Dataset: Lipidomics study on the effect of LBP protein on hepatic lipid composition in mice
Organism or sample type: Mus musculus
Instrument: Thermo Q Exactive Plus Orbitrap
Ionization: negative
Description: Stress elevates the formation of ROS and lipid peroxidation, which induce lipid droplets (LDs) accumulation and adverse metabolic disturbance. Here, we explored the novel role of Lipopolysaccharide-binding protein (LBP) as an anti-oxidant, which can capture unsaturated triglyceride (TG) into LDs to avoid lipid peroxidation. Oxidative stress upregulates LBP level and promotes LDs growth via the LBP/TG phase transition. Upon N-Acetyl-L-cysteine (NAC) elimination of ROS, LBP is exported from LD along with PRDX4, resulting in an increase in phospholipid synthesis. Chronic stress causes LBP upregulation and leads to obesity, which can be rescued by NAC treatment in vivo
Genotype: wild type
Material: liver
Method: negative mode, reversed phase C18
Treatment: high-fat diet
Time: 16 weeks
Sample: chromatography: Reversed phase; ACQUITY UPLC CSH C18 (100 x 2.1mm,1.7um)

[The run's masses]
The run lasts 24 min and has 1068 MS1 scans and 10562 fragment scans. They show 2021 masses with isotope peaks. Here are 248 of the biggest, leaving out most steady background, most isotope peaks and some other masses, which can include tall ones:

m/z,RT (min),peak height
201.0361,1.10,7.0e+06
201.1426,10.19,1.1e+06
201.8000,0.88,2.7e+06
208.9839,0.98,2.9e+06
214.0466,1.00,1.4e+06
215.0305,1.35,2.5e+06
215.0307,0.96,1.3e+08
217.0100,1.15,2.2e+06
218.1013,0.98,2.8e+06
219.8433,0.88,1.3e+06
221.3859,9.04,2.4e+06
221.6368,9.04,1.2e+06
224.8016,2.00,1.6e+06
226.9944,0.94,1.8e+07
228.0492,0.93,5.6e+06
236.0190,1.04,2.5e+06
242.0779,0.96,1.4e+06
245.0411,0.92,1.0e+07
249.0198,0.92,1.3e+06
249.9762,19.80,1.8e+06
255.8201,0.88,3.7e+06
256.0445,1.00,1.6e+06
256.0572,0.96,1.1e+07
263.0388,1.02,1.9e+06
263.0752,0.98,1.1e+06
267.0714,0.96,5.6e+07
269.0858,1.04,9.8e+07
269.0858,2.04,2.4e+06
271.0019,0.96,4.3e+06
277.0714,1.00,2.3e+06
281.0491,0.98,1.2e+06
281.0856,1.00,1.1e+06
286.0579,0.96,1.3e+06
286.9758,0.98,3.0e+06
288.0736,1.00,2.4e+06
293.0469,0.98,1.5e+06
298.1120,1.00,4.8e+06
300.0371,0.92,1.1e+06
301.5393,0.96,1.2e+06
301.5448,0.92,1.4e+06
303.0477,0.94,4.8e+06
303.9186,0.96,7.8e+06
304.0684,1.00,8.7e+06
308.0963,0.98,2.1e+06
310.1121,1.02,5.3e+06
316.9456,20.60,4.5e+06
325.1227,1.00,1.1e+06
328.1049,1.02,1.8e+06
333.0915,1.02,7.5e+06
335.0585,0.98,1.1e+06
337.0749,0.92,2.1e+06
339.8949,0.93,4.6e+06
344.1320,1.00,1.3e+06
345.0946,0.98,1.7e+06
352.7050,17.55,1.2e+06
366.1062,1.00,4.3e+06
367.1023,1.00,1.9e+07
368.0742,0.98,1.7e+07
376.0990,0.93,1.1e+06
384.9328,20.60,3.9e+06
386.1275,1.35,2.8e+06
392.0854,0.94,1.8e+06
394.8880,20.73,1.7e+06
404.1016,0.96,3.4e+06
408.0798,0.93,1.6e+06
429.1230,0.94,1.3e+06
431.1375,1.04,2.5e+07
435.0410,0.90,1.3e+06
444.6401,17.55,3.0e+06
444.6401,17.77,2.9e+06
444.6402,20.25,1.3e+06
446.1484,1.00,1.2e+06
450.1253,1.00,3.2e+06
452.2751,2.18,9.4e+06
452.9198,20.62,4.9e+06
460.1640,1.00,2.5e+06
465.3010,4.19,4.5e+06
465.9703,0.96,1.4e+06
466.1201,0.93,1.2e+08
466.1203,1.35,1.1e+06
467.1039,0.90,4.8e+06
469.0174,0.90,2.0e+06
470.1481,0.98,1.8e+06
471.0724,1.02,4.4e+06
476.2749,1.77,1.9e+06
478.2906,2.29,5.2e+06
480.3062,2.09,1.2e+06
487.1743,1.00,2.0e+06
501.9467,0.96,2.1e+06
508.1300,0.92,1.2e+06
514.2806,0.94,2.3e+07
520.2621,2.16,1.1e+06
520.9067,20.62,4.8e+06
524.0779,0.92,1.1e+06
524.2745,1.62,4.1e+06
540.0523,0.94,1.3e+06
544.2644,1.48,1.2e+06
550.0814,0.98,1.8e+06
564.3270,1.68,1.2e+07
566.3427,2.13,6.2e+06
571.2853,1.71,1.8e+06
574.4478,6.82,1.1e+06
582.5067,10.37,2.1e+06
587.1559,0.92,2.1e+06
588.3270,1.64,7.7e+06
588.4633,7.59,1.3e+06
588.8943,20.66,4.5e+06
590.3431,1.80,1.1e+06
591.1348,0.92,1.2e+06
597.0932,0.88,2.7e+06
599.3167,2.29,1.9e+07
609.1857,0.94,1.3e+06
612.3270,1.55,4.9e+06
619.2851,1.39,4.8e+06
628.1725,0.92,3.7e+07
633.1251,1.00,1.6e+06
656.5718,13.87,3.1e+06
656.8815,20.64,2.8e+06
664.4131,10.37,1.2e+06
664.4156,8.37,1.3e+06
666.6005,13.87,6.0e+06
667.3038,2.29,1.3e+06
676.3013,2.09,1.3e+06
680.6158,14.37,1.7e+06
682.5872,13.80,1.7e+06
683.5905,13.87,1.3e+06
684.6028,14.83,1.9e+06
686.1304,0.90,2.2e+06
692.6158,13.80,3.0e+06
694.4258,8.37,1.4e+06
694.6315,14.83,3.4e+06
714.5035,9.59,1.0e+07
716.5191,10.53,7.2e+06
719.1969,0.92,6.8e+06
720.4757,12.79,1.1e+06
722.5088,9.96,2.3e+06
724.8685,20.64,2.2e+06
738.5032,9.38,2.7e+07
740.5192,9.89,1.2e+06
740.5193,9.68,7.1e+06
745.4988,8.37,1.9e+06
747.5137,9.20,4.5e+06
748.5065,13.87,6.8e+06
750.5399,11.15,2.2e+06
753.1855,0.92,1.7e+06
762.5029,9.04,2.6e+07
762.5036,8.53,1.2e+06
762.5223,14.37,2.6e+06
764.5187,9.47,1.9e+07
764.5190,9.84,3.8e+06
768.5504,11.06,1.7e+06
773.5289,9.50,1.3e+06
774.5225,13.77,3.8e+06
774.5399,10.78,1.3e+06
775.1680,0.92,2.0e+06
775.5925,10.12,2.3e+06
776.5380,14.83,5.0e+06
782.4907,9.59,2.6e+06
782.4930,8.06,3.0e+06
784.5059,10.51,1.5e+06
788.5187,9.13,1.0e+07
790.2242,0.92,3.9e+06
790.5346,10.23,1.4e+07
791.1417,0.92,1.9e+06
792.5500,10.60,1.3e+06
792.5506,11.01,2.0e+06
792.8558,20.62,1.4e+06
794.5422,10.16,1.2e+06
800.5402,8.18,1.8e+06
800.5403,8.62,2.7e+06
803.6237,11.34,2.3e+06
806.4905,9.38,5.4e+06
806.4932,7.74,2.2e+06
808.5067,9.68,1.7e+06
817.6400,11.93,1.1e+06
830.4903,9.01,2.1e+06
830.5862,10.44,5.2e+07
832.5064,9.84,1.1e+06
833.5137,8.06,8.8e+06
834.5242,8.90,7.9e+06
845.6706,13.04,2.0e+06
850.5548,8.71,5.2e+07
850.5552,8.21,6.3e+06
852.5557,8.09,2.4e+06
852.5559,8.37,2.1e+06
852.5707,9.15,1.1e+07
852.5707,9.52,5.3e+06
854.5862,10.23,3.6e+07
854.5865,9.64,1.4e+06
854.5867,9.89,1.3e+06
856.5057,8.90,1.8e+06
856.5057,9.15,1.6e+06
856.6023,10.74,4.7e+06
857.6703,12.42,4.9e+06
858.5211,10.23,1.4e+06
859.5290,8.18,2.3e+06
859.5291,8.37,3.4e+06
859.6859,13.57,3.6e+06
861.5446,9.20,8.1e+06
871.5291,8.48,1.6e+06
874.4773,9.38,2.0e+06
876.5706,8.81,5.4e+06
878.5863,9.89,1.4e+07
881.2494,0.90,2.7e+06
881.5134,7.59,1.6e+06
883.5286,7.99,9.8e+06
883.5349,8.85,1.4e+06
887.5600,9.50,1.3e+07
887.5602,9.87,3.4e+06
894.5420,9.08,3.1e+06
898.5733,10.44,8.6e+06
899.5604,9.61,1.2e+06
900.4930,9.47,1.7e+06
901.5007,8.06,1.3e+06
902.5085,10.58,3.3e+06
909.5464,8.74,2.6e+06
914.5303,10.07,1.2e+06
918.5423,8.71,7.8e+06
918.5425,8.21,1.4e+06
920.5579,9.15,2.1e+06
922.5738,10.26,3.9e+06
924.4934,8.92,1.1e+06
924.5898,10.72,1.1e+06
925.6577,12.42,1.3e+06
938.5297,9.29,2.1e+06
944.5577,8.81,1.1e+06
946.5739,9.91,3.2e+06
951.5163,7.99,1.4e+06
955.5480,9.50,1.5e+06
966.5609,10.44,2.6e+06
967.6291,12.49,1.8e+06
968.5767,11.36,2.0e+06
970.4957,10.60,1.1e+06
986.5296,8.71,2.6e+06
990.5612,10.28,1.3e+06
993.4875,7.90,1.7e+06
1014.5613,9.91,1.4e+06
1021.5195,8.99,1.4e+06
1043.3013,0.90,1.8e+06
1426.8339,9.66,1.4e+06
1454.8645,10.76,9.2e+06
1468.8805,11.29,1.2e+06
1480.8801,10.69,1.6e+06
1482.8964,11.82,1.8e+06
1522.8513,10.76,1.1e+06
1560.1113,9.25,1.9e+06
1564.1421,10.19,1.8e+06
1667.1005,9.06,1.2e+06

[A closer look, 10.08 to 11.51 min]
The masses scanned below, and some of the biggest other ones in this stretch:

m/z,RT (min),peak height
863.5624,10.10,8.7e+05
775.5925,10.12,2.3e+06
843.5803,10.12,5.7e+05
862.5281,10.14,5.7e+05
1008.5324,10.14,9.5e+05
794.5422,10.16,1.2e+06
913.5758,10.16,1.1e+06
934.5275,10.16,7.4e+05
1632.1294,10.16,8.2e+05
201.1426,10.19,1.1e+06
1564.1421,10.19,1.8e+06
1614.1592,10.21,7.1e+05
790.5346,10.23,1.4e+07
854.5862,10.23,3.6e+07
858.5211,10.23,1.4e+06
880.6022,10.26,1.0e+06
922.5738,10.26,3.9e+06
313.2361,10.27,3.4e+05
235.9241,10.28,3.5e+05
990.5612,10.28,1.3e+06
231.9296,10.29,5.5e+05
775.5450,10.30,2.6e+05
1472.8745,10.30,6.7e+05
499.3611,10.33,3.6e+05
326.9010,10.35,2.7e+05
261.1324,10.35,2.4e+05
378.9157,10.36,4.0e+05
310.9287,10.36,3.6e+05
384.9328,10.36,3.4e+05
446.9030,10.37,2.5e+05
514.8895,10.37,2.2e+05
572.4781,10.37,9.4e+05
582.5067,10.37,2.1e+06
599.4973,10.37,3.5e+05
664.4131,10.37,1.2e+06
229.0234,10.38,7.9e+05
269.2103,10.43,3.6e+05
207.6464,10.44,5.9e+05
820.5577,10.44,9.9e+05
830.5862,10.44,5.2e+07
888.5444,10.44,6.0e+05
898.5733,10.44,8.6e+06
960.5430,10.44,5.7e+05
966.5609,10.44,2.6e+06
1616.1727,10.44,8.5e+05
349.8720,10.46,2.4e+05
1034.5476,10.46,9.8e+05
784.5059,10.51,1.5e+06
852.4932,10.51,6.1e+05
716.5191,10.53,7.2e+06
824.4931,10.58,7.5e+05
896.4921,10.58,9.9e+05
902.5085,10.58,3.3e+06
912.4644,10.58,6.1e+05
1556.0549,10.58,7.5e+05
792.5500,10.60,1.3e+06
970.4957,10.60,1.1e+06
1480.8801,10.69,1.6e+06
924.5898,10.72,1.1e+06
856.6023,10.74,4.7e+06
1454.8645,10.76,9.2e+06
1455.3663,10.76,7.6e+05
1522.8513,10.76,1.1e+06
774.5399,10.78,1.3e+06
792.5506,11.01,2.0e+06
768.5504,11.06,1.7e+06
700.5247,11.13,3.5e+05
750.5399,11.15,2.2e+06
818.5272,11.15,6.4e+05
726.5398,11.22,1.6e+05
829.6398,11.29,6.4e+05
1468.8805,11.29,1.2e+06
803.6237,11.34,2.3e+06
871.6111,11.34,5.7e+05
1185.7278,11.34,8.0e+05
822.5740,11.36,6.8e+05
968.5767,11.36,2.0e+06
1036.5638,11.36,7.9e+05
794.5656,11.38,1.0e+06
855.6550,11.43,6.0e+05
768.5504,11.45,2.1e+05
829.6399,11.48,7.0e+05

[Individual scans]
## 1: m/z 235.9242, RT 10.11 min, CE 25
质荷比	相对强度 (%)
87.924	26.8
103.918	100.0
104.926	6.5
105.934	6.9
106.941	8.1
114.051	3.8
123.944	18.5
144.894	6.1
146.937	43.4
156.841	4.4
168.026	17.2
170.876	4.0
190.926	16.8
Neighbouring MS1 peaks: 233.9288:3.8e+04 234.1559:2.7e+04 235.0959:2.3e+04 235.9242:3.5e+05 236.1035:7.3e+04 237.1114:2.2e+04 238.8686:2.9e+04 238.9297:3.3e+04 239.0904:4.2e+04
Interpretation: Reads as inorganic or metal-containing ion. Confidence 0.80.

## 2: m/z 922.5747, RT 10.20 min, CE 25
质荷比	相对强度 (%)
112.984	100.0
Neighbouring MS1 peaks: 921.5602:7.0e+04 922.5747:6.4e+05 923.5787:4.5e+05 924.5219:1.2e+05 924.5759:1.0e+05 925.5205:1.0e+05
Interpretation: Ion formula C48H86NNaO12P-; adduct and structure open. This ion alone may not settle the call. Confidence 0.91.
Annotated peaks: 112.984 = C2H2NaO4-

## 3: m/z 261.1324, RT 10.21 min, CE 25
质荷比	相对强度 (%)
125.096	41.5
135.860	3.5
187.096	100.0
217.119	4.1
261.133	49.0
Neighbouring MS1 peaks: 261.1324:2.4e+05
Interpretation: Ion formula C12H21O6-; adduct and structure open. Confidence 1.00.
Annotated peaks: 125.096 = C8H13O-; 187.096 = C9H15O4-; 261.133 = C12H21O6- (precursor)

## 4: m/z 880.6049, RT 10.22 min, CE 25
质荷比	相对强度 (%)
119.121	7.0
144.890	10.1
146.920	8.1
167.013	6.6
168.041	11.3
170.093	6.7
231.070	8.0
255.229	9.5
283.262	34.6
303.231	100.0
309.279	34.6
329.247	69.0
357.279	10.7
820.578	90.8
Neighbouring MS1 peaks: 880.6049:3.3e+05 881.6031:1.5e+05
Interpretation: Lipid: PC 18:0_22:5 (C48H86NO8P, [M+HCOO]-).
Annotated peaks: 168.041 = C4H11NO4P-; 283.262 = C18H35O2-; 303.231 = C20H31O2-; 329.247 = C22H33O2-; 820.578 = C47H83NO8P-

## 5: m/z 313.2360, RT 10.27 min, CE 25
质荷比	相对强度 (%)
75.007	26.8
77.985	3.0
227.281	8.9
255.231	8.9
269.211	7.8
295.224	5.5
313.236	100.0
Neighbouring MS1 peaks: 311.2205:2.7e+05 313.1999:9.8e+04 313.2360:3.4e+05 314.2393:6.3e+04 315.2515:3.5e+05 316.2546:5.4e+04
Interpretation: Ion C18H33O4-, likely [M-H]- of C18H34O4; structure open.

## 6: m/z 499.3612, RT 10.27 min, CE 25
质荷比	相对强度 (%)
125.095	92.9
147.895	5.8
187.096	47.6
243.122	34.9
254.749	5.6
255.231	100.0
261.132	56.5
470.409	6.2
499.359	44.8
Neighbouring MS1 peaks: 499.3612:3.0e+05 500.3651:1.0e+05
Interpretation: Ion formula C28H51O7-; adduct and structure open. Confidence 1.00.
Annotated peaks: 125.095 = C8H13O-; 187.096 = C9H15O4-; 243.122 = C12H19O5-; 255.231 = C16H31O2-; 261.132 = C12H21O6-; 499.359 = C28H51O7- (precursor)

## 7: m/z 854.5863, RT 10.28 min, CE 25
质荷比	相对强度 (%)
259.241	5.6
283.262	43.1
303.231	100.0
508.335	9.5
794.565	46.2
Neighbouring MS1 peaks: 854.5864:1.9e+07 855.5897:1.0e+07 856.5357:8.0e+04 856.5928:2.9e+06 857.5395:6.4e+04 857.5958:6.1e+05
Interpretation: Lipid: PC 18:0_20:4 (C46H84NO8P, [M+HCOO]-).
Annotated peaks: 259.241 = C19H31-; 283.262 = C18H35O2-; 303.231 = C20H31O2-; 508.335 = C25H51NO7P-; 794.565 = C45H81NO8P-

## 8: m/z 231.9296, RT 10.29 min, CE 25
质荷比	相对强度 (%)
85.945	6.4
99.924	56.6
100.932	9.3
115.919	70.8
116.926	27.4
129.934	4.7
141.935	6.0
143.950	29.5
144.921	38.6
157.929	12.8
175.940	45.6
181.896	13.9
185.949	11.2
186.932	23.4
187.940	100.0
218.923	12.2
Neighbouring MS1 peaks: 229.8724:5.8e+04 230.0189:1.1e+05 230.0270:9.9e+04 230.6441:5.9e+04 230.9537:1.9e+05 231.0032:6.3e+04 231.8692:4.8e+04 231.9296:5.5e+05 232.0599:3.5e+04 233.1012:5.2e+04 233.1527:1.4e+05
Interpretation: Reads as inorganic or metal-containing ion. Confidence 0.80.

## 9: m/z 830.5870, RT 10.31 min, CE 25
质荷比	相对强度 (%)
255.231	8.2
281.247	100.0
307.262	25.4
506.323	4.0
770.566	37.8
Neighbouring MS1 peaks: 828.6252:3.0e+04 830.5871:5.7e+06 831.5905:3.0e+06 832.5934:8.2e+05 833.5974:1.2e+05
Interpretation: phosphatidylcholine; PC 18:1_18:1; C44H84NO8P; [M+HCOO]-.
Annotated peaks: 255.231 = C16H31O2-; 281.247 = C18H33O2-; 307.262 = C20H35O2-; 506.323 = C25H49NO7P-; 770.566 = C43H81NO8P-

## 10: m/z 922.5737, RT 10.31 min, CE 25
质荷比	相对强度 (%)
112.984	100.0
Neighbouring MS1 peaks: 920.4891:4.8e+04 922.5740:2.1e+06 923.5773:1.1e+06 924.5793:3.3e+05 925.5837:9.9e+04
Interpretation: Appears at about the same time as scan 7, and together they fit one molecule, C46H84NO8P, as [M+HCOO]- there and [M+HCOO+HCOONa]- here. That would make the ion C48H86NNaO12P-.
Annotated peaks: 112.984 = C2H2NaO4-

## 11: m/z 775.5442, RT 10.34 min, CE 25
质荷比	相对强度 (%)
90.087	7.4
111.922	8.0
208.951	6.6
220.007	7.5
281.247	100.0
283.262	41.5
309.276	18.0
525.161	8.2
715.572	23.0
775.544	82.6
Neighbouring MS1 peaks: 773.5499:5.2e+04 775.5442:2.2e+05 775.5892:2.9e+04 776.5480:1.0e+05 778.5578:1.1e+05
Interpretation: Ion C42H80O10P-, likely [M-H]- of C42H81O10P; structure open. Confidence 0.95.
Annotated peaks: 281.247 = C18H33O2-; 283.262 = C18H35O2-; 775.544 = C42H80O10P- (precursor)

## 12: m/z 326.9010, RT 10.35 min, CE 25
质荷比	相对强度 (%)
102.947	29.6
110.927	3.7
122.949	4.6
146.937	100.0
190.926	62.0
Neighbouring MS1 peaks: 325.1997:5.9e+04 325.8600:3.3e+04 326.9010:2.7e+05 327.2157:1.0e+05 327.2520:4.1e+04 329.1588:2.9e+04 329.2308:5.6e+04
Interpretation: Reads as inorganic or metal-containing ion. Confidence 0.80.

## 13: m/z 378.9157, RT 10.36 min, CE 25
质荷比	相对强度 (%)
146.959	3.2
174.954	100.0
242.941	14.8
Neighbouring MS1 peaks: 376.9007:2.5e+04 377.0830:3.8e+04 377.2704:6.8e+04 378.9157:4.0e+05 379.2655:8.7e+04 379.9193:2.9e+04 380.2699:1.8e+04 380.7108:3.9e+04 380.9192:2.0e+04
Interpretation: Reads as inorganic or metal-containing ion. Confidence 0.80.

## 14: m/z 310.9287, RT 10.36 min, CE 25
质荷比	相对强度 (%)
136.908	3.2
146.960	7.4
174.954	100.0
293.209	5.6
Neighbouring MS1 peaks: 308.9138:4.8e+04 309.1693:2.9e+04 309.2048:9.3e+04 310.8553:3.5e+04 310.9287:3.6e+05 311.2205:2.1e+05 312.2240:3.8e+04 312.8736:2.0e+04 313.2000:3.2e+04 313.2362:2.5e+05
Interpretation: Reads as inorganic or metal-containing ion. Confidence 0.80.

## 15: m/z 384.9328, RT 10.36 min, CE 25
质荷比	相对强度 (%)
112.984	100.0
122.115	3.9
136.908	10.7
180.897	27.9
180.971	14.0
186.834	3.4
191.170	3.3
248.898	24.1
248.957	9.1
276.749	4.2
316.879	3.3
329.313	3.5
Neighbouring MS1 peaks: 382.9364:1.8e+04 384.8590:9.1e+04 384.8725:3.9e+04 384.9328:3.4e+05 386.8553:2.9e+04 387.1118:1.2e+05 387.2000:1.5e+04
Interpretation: Reads as inorganic or metal-containing ion. Confidence 0.80.

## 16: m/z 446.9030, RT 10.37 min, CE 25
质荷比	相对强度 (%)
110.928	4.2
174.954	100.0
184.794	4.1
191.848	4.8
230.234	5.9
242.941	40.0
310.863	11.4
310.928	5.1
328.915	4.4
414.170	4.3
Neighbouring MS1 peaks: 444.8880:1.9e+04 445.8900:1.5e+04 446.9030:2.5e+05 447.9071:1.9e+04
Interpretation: Reads as inorganic or metal-containing ion. Confidence 0.80.

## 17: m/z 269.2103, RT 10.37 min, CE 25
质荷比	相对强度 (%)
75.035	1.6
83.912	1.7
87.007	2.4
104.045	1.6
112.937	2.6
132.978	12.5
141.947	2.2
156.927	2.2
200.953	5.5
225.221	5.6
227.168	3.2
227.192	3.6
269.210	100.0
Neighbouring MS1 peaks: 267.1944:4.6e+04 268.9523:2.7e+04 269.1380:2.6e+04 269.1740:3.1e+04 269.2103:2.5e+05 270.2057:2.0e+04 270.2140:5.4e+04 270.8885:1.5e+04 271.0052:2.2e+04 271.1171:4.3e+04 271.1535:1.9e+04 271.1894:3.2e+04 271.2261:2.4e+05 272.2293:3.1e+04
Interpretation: Ion formula C16H29O3-; adduct and structure open. A better scan would help confirm this.

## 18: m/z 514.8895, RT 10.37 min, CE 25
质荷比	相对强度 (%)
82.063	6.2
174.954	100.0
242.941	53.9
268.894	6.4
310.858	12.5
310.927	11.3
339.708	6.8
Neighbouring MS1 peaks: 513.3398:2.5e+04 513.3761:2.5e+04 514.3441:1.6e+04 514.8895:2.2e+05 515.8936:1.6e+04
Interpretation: Reads as inorganic or metal-containing ion. Confidence 0.80.

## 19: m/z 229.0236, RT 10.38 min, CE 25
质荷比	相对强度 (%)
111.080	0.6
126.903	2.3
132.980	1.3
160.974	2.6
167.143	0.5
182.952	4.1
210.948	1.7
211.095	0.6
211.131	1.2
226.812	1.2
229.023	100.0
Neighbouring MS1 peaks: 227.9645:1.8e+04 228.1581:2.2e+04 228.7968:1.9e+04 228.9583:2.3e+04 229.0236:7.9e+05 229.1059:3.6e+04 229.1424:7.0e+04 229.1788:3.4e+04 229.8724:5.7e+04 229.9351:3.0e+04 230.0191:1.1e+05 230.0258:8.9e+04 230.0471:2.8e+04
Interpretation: Reads as inorganic or metal-containing ion. Confidence 0.80.

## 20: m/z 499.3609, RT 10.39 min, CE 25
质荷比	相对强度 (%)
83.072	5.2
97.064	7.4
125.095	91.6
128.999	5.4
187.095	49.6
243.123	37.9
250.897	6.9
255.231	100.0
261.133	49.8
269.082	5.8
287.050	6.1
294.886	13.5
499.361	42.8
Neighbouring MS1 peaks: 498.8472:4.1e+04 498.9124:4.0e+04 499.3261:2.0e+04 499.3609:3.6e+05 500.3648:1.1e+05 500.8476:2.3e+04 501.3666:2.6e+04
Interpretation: Ion formula C28H51O7-; adduct and structure open. Confidence 1.00.
Annotated peaks: 125.095 = C8H13O-; 187.095 = C9H15O4-; 243.123 = C12H19O5-; 255.231 = C16H31O2-; 261.133 = C12H21O6-; 499.361 = C28H51O7- (precursor)

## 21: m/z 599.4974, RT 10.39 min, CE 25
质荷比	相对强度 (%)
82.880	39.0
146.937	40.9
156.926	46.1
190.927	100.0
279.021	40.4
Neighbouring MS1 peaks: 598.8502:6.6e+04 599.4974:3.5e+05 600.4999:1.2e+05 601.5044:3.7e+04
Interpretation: Reads as inorganic or metal-containing ion. Confidence 0.65.

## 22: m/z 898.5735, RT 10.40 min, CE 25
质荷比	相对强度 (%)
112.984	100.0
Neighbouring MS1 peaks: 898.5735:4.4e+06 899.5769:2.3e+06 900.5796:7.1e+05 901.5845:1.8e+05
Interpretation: Comes out with scan 9, and the two masses fit one molecule, C44H84NO8P, as [M+HCOO]- there and [M+HCOO+HCOONa]- here. That would make the ion C46H86NNaO12P-.
Annotated peaks: 112.984 = C2H2NaO4-

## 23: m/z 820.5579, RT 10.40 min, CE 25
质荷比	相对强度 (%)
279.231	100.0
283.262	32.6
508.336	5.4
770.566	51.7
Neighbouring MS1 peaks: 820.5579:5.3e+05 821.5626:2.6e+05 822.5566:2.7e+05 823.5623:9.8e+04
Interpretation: Elutes with scan 9, and the two masses fit one molecule, C44H84NO8P, as [M+HCOO]- there and [M+Cl]- here. Tentatively the lipid PC 36:2 (C44H84NO8P, [M+Cl]-). Confidence 0.67.
Annotated peaks: 279.231 = C18H31O2-; 283.262 = C18H35O2-

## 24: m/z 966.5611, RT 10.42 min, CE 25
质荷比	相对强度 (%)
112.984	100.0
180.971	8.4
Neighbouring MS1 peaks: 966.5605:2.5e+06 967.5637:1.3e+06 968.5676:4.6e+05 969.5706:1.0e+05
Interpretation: Ion formula probably C49H86NNaO14P-. This ion alone may not settle the call. Much of the strong signal is not assigned to this ion.

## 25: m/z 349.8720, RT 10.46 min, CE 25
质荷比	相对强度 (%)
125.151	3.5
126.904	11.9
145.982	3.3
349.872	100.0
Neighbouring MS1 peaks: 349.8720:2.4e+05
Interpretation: Reads as inorganic or metal-containing ion. A better scan would help confirm this. Confidence 0.78.

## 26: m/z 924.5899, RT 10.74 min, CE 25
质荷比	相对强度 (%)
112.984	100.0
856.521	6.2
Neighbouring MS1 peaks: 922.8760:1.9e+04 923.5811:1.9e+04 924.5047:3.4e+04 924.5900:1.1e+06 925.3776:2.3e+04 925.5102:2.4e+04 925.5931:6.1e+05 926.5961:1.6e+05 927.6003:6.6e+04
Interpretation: Ion formula C48H88NNaO12P-; adduct and structure open. This ion alone may not settle the call. Confidence 0.96.
Annotated peaks: 112.984 = C2H2NaO4-

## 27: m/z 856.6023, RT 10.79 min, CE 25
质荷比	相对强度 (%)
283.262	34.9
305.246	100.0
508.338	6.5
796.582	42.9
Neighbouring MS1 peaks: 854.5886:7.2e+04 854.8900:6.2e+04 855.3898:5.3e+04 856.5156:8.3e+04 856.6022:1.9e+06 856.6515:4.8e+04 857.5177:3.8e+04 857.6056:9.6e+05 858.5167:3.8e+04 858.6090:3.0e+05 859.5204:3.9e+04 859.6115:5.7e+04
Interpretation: Level 3: PC 18:0_20:3 | C46H86NO8P | [M+HCOO]-. Chain lengths come from the fragments; sn-positions and double-bond positions are open.
Annotated peaks: 283.262 = C18H35O2-; 305.246 = C20H33O2-; 508.338 = C25H51NO7P-; 796.582 = C45H83NO8P-

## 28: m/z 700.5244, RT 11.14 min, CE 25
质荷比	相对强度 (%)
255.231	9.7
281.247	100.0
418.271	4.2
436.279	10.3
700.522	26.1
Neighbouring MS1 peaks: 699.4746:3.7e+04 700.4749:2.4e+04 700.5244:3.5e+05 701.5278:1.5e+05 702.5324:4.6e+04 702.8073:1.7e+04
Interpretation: Ion formula C39H75NO7P-; adduct and structure open. Confidence 1.00.
Annotated peaks: 255.231 = C16H31O2-; 281.247 = C18H33O2-; 436.279 = C21H43NO6P-; 700.522 = C39H75NO7P- (precursor)

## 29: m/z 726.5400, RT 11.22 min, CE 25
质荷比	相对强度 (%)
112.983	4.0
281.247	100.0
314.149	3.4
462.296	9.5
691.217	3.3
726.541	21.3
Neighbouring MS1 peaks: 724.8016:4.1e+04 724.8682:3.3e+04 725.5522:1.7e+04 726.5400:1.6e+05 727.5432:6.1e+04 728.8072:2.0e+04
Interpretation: Ion C41H77NO7P-, likely [M-H]- of C41H78NO7P; structure open. Confidence 0.74. Likely class: Glycerophospholipids.
Annotated peaks: 281.247 = C18H33O2-; 462.296 = C23H45NO6P-; 726.541 = C41H77NO7P- (precursor)

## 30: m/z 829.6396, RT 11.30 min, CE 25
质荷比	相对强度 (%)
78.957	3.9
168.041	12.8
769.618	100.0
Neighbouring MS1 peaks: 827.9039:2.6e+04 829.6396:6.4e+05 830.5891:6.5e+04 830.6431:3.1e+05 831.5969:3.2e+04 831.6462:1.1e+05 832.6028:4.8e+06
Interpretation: Lipid: SM 40:2;O2 (C45H89N2O6P, [M+HCOO]-).
Annotated peaks: 168.041 = C4H11NO4P-; 769.618 = C44H86N2O6P-

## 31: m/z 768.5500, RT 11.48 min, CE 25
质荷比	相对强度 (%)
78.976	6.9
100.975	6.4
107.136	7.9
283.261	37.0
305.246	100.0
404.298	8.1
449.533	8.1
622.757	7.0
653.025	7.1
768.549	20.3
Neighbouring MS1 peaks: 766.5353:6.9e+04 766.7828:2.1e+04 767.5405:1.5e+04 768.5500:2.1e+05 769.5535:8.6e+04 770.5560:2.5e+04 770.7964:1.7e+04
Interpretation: Ion C43H79NO8P-, likely [M-H]- of C43H80NO8P; structure open. Confidence 0.95. Likely class: Glycerophospholipids.
Annotated peaks: 305.246 = C20H33O2-; 768.549 = C43H79NO8P- (precursor)

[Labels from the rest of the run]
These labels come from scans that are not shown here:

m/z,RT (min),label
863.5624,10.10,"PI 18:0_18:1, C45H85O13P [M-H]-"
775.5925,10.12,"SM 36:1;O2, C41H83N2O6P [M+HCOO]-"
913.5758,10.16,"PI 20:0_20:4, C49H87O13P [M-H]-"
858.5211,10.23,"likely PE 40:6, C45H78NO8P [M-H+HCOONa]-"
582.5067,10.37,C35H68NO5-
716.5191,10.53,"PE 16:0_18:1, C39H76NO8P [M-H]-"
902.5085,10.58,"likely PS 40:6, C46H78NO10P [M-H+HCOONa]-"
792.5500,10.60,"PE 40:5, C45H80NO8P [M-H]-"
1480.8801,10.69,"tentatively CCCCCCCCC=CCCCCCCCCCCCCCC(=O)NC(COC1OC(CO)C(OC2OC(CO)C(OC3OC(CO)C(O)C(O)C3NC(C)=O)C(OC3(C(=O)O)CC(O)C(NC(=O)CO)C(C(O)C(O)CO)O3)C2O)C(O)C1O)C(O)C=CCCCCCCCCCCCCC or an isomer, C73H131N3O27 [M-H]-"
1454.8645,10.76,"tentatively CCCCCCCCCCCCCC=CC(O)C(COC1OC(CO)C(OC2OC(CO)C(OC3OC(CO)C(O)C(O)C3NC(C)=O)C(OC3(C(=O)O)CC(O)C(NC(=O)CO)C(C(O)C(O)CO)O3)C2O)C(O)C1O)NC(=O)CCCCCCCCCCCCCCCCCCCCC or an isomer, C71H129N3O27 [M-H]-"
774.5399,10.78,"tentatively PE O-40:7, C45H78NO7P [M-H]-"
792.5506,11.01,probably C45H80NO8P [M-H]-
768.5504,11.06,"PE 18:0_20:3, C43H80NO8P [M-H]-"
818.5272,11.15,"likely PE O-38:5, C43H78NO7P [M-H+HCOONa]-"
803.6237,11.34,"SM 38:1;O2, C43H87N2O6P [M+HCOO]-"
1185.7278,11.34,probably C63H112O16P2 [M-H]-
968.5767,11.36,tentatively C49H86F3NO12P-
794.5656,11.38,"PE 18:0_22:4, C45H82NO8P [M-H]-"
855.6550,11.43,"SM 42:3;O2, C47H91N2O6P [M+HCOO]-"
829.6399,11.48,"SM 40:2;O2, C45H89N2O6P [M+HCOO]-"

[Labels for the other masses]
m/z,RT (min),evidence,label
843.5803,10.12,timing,probably [M+HCOO+HCOONa]- of the molecule that gives 775.5925 (SM 36:1;O2)
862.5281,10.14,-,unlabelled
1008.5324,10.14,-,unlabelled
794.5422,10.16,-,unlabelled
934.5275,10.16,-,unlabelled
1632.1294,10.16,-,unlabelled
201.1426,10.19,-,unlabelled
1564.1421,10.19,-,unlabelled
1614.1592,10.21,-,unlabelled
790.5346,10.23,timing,probably [M-H]- of the molecule that gives 858.5211 (likely PE 40:6)
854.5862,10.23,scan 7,"PC 18:0_20:4, C46H84NO8P [M+HCOO]-"
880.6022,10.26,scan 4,"PC 18:0_22:5, C48H86NO8P [M+HCOO]-"
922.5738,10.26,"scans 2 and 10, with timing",probably [M+HCOO+HCOONa]- of the molecule that gives 854.5862 (PC 18:0_20:4)
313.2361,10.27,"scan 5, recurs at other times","probably C18H34O4 [M-H]- (perhaps background, or a peak's tail)"
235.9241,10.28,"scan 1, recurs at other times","probably an inorganic or metal-containing ion (perhaps background, or a peak's tail)"
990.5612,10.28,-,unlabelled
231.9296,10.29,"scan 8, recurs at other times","probably an inorganic or metal-containing ion (perhaps background, or a peak's tail)"
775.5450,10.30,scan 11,probably C42H81O10P [M-H]-
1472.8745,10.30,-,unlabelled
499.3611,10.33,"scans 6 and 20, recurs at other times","C28H51O7- (perhaps background, or a peak's tail)"
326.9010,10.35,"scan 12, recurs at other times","probably an inorganic or metal-containing ion (perhaps background, or a peak's tail)"
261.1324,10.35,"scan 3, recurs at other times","C12H21O6- (perhaps background, or a peak's tail)"
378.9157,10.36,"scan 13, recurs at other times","probably an inorganic or metal-containing ion (perhaps background, or a peak's tail)"
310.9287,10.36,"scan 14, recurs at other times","probably an inorganic or metal-containing ion (perhaps background, or a peak's tail)"
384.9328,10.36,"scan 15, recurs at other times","probably an inorganic or metal-containing ion (perhaps background, or a peak's tail)"
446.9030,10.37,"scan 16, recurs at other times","probably an inorganic or metal-containing ion (perhaps background, or a peak's tail)"
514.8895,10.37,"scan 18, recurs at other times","probably an inorganic or metal-containing ion (perhaps background, or a peak's tail)"
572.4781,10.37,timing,probably [M+Cl]- of the molecule that gives 582.5067 (C34H67NO3)
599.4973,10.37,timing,probably [M+NO3]- of the molecule that gives 582.5067 (C34H67NO3)
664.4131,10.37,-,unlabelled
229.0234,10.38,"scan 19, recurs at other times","probably an inorganic or metal-containing ion (perhaps background, or a peak's tail)"
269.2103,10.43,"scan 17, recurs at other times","probably C16H29O3- (perhaps background, or a peak's tail)"
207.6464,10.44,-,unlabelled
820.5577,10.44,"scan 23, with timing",probably [M+Cl]- of the molecule that gives 830.5862 (PC 18:1_18:1)
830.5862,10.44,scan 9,"PC 18:1_18:1, C44H84NO8P [M+HCOO]-"
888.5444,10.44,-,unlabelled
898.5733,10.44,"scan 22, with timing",probably [M+HCOO+HCOONa]- of the molecule that gives 830.5862 (PC 18:1_18:1)
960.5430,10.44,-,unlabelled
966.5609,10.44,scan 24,tentatively C49H86NNaO14P- (the spectrum may be mixed)
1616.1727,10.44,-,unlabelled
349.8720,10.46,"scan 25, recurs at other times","probably an inorganic or metal-containing ion (perhaps background, or a peak's tail)"
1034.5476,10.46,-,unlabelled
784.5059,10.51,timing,probably [M-H+HCOONa]- of the molecule that gives 716.5191 (PE 16:0_18:1)
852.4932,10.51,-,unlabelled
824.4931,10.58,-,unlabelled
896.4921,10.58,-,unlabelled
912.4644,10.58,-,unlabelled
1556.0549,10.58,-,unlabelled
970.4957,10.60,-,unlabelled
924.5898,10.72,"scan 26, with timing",probably [M+HCOO+HCOONa]- of the molecule that gives 856.6023 (PC 18:0_20:3)
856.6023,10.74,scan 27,"PC 18:0_20:3, C46H86NO8P [M+HCOO]-"
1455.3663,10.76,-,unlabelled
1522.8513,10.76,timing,probably [M-H+HCOONa]- of the molecule that gives 1454.8645 (C71H129N3O27)
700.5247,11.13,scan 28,C39H75NO7P-
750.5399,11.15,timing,probably [M-H]- of the molecule that gives 818.5272 (likely PE O-38:5)
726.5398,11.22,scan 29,probably C41H78NO7P [M-H]-
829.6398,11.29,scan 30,"SM 40:2;O2, C45H89N2O6P [M+HCOO]-"
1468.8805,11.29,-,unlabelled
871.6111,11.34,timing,probably [M+HCOO+HCOONa]- of the molecule that gives 803.6237 (SM 38:1;O2)
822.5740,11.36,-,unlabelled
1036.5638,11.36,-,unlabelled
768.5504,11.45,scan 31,probably C43H80NO8P [M-H]-

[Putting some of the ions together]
- At 10.12 min, 2 masses probably come from one molecule, SM 36:1;O2 (C41H83N2O6P): 775.5925 [M+HCOO]- and 843.5803 [M+HCOO+HCOONa]-.
- At 10.23 min, 2 masses probably come from one molecule, PC 18:0_20:4 (C46H84NO8P): 854.5862 [M+HCOO]- and 922.5738 [M+HCOO+HCOONa]-.
- At 10.23 min, 2 masses probably come from one molecule, likely PE 40:6 (C45H78NO8P): 858.5211 [M-H+HCOONa]- and 790.5346 [M-H]-.
- At 10.37 min, 3 masses probably come from one molecule, C34H67NO3: 582.5067 [M+HCOO]-, 572.4781 [M+Cl]- and 599.4973 [M+NO3]-.
- At 10.44 min, 3 masses probably come from one molecule, PC 18:1_18:1 (C44H84NO8P): 830.5862 [M+HCOO]-, 820.5577 [M+Cl]- and 898.5733 [M+HCOO+HCOONa]-.
- At 10.53 min, 2 masses probably come from one molecule, PE 16:0_18:1 (C39H76NO8P): 716.5191 [M-H]- and 784.5059 [M-H+HCOONa]-.
- At 10.74 min, 2 masses probably come from one molecule, PC 18:0_20:3 (C46H86NO8P): 856.6023 [M+HCOO]- and 924.5898 [M+HCOO+HCOONa]-.
- At 10.76 min, 2 masses probably come from one molecule, tentatively CCCCCCCCCCCCCC=CC(O)C(COC1OC(CO)C(OC2OC(CO)C(OC3OC(CO)C(O)C(O)C3NC(C)=O)C(OC3(C(=O)O)CC(O)C(NC(=O)CO)C(C(O)C(O)CO)O3)C2O)C(O)C1O)NC(=O)CCCCCCCCCCCCCCCCCCCCC or an isomer (C71H129N3O27): 1454.8645 [M-H]- and 1522.8513 [M-H+HCOONa]-.
- At 11.15 min, 2 masses probably come from one molecule, likely PE O-38:5 (C43H78NO7P): 818.5272 [M-H+HCOONa]- and 750.5399 [M-H]-.
- At 11.34 min, 2 masses probably come from one molecule, SM 38:1;O2 (C43H87N2O6P): 803.6237 [M+HCOO]- and 871.6111 [M+HCOO+HCOONa]-.